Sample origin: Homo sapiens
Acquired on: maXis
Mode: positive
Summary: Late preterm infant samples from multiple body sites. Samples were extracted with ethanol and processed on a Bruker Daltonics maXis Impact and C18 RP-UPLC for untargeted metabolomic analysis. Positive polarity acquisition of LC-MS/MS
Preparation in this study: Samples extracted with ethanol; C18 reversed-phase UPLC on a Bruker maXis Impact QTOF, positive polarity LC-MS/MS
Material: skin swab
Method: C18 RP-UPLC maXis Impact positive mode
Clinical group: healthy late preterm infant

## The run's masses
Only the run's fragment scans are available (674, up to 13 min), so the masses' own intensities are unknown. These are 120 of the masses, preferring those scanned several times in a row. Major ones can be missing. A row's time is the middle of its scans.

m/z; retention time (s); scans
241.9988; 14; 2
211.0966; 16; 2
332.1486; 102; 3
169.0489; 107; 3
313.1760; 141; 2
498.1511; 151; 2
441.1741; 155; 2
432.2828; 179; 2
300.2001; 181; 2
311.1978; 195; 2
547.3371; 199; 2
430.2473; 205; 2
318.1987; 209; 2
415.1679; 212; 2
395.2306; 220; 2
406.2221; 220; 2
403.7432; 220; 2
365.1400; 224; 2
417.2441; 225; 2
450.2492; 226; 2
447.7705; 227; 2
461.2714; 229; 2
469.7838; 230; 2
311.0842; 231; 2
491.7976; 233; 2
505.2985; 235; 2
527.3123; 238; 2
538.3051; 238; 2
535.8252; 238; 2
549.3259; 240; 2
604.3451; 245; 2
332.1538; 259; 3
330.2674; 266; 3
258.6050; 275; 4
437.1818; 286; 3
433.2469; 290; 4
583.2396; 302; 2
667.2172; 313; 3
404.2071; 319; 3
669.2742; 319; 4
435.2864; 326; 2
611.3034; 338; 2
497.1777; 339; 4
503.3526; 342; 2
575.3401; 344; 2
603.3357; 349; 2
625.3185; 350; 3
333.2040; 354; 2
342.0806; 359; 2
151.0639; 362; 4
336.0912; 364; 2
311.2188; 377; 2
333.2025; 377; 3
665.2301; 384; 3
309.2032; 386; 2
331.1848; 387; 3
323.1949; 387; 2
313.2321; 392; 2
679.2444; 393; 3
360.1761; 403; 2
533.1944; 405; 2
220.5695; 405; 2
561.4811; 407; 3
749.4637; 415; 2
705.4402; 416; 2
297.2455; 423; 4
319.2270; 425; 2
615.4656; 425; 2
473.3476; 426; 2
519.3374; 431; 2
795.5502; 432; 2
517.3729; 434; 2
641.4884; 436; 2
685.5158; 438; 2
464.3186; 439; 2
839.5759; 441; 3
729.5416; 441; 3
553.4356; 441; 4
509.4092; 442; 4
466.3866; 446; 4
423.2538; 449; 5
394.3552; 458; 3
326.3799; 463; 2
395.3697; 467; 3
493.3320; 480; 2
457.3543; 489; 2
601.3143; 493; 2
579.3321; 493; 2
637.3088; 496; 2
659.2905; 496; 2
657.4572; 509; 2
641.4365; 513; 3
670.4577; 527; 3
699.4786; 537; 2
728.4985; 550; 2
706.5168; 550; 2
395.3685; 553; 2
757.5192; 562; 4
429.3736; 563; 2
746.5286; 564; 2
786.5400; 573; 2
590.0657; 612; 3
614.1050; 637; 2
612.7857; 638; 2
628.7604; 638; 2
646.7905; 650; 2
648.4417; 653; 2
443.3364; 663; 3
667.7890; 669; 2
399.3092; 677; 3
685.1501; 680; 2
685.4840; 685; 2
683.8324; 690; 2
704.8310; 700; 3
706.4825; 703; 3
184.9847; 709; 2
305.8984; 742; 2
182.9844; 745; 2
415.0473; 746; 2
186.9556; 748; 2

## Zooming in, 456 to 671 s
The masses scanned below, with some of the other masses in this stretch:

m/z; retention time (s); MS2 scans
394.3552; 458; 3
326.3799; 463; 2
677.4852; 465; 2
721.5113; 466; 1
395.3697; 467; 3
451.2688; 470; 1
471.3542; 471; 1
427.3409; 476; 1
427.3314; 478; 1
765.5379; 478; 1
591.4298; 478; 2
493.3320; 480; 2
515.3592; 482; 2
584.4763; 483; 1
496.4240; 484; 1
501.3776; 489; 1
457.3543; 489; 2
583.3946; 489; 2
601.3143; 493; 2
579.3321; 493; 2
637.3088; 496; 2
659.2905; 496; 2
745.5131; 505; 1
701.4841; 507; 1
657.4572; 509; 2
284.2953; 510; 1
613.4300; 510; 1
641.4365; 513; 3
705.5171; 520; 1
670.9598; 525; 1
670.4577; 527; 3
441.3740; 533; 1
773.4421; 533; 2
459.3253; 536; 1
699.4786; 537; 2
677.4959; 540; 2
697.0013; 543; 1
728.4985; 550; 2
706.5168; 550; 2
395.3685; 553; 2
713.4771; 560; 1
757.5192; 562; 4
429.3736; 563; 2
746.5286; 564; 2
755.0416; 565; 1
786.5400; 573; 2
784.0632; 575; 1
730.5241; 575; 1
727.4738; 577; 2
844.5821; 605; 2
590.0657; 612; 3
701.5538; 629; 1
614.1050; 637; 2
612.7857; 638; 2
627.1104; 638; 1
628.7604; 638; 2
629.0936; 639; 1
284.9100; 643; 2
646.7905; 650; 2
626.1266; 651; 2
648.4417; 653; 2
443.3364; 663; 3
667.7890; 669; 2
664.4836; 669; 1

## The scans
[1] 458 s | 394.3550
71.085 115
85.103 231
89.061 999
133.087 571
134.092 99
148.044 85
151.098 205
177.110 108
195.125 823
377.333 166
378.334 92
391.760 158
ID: C21H48NO5+; most likely C21H44O5 as [M+NH4]+. No structure assigned. This scan alone may not settle the call. Confidence 0.91.
Candidates for C21H44O5 [M+NH4]+, with the chance of each: 12% 2-[2-[2-(2-tridecoxyethoxy)ethoxy]ethoxy]ethanol, CCCCCCCCCCCCCOCCOCCOCCOCCO; 6% 2-[2-[2-(2-tridecan-7-yloxyethoxy)ethoxy]ethoxy]ethanol, CCCCCCC(CCCCCC)OCCOCCOCCOCCO; 4% CCCCCCCCCCCC(C)OCCOCCOCCOCCO (in silico); 78% not listed

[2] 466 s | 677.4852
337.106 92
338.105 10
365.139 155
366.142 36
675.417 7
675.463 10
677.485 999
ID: Ion formula probably C34H70NaO11+. Another ion of the same compound would help confirm this.

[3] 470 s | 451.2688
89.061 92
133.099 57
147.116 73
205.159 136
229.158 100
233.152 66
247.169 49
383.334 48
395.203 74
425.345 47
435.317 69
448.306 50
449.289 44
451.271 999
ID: C23H40NaO7+; most likely C23H40O7 as [M+Na]+. No structure assigned. Another ion of the same compound would help confirm this. Confidence 0.72.

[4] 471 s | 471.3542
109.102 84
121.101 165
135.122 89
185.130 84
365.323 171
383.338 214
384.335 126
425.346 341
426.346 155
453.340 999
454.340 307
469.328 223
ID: Ion formula probably C29H47N2O3+. This scan alone may not settle the call.

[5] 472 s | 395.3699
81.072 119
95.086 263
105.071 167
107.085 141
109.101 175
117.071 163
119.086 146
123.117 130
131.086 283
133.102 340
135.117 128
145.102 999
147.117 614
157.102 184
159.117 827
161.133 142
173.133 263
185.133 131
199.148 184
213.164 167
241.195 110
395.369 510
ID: Ion formula probably C29H47+. Confidence 0.88. Likely class: Steroids and steroid derivatives.
Candidates, with the chance of each: 19% Ikshusterol, CCC(CCC(C)C1CCC2C3C(O)C=C4CC(O)CCC4(C)C3CCC12C)C(C)C as [M+H-2H2O]+; 4% Stigmast-4-ene-3,6-diol, CCC(CCC(C)C1CCC2C3CC(O)C4=CC(O)CCC4(C)C3CCC12C)C(C)C as [M+H-2H2O]+; 4% CCC(CCC(C)C1CCC2C3C=CC4=CC=CCC4(C)C3CCC12C)C(C)C as [M+H]+; 73% not listed

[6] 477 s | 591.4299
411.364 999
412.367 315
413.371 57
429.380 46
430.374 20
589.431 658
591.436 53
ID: C35H59O7+; most likely C35H58O7 as [M+H]+. No structure assigned. This scan alone may not settle the call. Confidence 0.86.
Candidates for C35H58O7 [M+H]+, with the chance of each: 38% CCC(CCC(C)C1CCC2C3C(=O)C=C4CC(OC5OC(CO)C(O)C(O)C5O)CCC4(C)C3CCC12C)C(C)C; 62% not listed

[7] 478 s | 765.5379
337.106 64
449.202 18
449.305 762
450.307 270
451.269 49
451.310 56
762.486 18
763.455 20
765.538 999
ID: Ion formula probably C42H79NaO8P+. Another ion of the same compound would help confirm this. Confidence 0.74.

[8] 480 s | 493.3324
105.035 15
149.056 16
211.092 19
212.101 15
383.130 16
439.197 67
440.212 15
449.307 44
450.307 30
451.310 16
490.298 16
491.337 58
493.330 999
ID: Ion formula probably C30H46NaO4+. Another ion of the same compound would help confirm this.

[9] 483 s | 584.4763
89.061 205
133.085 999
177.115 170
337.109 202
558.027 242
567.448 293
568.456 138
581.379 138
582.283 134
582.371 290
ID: Tentatively CCCCCCCCCCCCCCOCCOCCOCCOCCOCCOCCOCCOCCO or a related isomer (C30H62O9, [M+NH4]+). Confidence 0.60.

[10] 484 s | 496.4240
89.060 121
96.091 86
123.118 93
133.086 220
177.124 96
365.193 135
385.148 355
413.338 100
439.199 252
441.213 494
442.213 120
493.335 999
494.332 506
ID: Ion formula probably C26H58NO7+. This scan alone may not settle the call. Some main peaks are unassigned, so the spectrum may be mixed.

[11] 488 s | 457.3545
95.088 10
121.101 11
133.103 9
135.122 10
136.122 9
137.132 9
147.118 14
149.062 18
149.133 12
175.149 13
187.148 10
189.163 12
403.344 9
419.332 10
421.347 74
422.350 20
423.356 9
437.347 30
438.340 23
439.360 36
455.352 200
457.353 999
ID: Ion formula probably C30H47O3+. What was isolated is the M+2 isotope of that ion. Confidence 0.66.

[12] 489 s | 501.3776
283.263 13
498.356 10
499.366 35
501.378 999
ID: Ion formula probably C26H54NaO7+. Another ion of the same compound would help confirm this.

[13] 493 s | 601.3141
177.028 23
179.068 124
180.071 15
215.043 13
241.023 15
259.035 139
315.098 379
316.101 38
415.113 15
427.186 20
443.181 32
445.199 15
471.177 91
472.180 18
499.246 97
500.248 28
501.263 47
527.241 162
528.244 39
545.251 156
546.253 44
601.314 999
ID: C28H51NaO10P+; most likely C28H51O10P as [M+Na]+. No structure assigned. This scan alone may not settle the call. Confidence 0.78.

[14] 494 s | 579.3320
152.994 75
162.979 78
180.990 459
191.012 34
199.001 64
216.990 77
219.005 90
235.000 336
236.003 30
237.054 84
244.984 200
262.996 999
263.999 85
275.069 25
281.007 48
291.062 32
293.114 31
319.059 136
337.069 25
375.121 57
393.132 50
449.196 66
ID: Appears at about the same time as scan 13, and the two masses fit one molecule, C28H51O10P, as [M+Na]+ there and [M+H]+ here. So this ion is probably C28H52O10P+.
Candidates for C28H51O10P [M+H]+, with the chance of each: 13% CCCCOC(=O)CC(C(=O)OCCCC)P(=O)(OCCCC)C(CC(=O)OCCCC)C(=O)OCCCC (in silico); 87% not listed

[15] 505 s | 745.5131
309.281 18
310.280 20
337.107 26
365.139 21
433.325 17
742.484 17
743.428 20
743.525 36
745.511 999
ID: Ion formula probably C38H74NaO12+. Another ion of the same compound would help confirm this.

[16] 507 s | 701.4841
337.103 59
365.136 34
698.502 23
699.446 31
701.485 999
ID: Ion formula probably C36H70NaO11+. This scan alone may not settle the call.

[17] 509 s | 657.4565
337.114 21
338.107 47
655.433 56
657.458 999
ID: Composition C34H66NaO10+; not identified further. This scan alone may not settle the call.

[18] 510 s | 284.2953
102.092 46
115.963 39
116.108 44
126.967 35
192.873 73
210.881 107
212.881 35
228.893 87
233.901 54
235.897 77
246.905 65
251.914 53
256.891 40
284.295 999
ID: Ion formula probably C18H38NO+.

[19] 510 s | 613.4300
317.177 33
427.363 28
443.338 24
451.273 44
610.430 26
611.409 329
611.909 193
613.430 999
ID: Composition C32H62NaO9+; not identified further. Another ion of the same compound would help confirm this.

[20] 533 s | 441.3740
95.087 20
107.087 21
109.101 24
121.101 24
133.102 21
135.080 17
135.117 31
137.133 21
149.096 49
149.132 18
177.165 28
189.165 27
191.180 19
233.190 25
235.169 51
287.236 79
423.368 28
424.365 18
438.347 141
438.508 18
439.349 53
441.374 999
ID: C30H49O2+; most likely C30H48O2 as [M+H]+. No structure assigned. This scan alone may not settle the call. Confidence 0.71.
Candidates for C30H48O2 [M+H]+, with the chance of each: 12% 11-oxo-alpha-amyrin, CC1CCC2(C)CCC3(C)C(=CC(=O)C4C5(C)CCC(O)C(C)(C)C5CCC43C)C2C1C; 10% 11-oxo-beta-amyrin, CC1(C)CCC2(C)CCC3(C)C(=CC(=O)C4C5(C)CCC(O)C(C)(C)C5CCC43C)C2C1; 78% not listed

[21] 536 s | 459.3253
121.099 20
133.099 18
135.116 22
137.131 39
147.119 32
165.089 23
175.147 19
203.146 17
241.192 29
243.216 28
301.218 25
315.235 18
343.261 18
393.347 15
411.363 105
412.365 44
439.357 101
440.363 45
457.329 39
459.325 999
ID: Composition C30H44NaO2+; not identified further. Another ion of the same compound would help confirm this.

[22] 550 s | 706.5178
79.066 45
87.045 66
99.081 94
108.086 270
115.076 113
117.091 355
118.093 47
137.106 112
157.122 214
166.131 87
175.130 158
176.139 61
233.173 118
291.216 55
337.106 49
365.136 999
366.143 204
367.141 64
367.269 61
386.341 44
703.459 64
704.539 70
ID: Ion formula probably C41H73NO6P+. Another ion of the same compound would help confirm this.

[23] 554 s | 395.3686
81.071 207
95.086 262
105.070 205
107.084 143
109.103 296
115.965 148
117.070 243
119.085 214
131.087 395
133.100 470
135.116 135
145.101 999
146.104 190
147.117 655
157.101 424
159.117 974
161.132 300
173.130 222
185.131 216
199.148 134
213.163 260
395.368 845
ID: C29H47+; most likely C29H50O2 as [M+H-2H2O]+. No structure assigned. Confidence 0.90. Likely class: Steroids and steroid derivatives.

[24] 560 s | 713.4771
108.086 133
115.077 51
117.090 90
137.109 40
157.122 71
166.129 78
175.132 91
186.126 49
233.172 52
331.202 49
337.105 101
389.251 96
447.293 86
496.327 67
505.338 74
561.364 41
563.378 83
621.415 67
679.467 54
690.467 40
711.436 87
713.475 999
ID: Fragments with one fitting formula: 137.109 C8H13N2+, 115.077 C6H11O2+.

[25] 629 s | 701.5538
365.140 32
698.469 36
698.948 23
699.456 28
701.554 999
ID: Ion formula probably C38H78NaO9+. Another ion of the same compound would help confirm this.

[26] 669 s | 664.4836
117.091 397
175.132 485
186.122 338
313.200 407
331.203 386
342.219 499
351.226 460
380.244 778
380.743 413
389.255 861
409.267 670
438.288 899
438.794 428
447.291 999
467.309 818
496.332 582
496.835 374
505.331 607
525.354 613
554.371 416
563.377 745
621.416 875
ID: Ion formula probably C35H71NO8P+. Another ion of the same compound would help confirm this.

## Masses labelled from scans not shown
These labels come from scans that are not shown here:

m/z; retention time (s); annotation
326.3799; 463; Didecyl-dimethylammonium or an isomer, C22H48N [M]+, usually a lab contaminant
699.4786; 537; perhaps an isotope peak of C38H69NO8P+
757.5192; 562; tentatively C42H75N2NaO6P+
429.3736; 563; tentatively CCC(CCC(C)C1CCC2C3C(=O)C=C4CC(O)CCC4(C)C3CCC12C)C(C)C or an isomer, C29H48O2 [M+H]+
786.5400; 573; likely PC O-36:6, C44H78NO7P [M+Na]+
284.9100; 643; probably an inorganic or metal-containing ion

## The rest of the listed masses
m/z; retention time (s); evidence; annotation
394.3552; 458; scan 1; probably C21H44O5 [M+NH4]+
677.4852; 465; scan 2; tentatively C34H70NaO11+
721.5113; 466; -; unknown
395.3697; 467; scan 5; tentatively C29H47+
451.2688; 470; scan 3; probably C23H40O7 [M+Na]+
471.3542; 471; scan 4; tentatively C29H47N2O3+
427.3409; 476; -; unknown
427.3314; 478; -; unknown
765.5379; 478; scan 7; tentatively C42H79NaO8P+
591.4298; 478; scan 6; probably C35H58O7 [M+H]+
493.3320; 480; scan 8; tentatively C30H46NaO4+
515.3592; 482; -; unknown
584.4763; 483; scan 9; tentatively CCCCCCCCCCCCCCOCCOCCOCCOCCOCCOCCOCCOCCO or an isomer, C30H62O9 [M+NH4]+, usually a lab contaminant
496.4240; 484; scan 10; tentatively C26H58NO7+ (the spectrum may be mixed)
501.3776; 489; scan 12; tentatively C26H54NaO7+
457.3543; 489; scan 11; perhaps an isotope peak of C30H47O3+
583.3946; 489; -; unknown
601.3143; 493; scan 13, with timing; probably [M+Na]+ of the molecule that gives 579.3321 (C28H51O10P)
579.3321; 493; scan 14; probably C28H51O10P [M+H]+
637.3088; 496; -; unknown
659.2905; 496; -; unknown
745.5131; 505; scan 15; tentatively C38H74NaO12+
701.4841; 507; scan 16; tentatively C36H70NaO11+
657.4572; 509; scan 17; probably C34H66NaO10+
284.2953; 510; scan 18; tentatively C18H38NO+
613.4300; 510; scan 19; probably C32H62NaO9+
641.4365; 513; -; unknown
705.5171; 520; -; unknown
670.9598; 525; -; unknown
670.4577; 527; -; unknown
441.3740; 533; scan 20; probably C30H48O2 [M+H]+
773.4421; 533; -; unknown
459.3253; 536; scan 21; probably C30H44NaO2+
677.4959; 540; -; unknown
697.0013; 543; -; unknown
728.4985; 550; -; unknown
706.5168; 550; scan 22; tentatively C41H73NO6P+
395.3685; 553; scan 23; probably C29H50O2 [M+H-2H2O]+
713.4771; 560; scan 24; unknown
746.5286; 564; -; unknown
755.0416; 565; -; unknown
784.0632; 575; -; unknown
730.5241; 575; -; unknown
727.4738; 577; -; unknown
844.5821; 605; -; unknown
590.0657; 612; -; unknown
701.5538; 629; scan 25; tentatively C38H78NaO9+
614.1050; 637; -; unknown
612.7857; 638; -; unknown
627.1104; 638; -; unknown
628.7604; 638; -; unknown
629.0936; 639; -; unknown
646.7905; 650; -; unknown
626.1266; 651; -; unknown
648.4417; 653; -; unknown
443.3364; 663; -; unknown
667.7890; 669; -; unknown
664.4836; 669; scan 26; tentatively C35H71NO8P+

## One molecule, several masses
- At 493 s, 2 masses probably come from one molecule, C28H51O10P: 579.3321 [M+H]+ and 601.3143 [M+Na]+.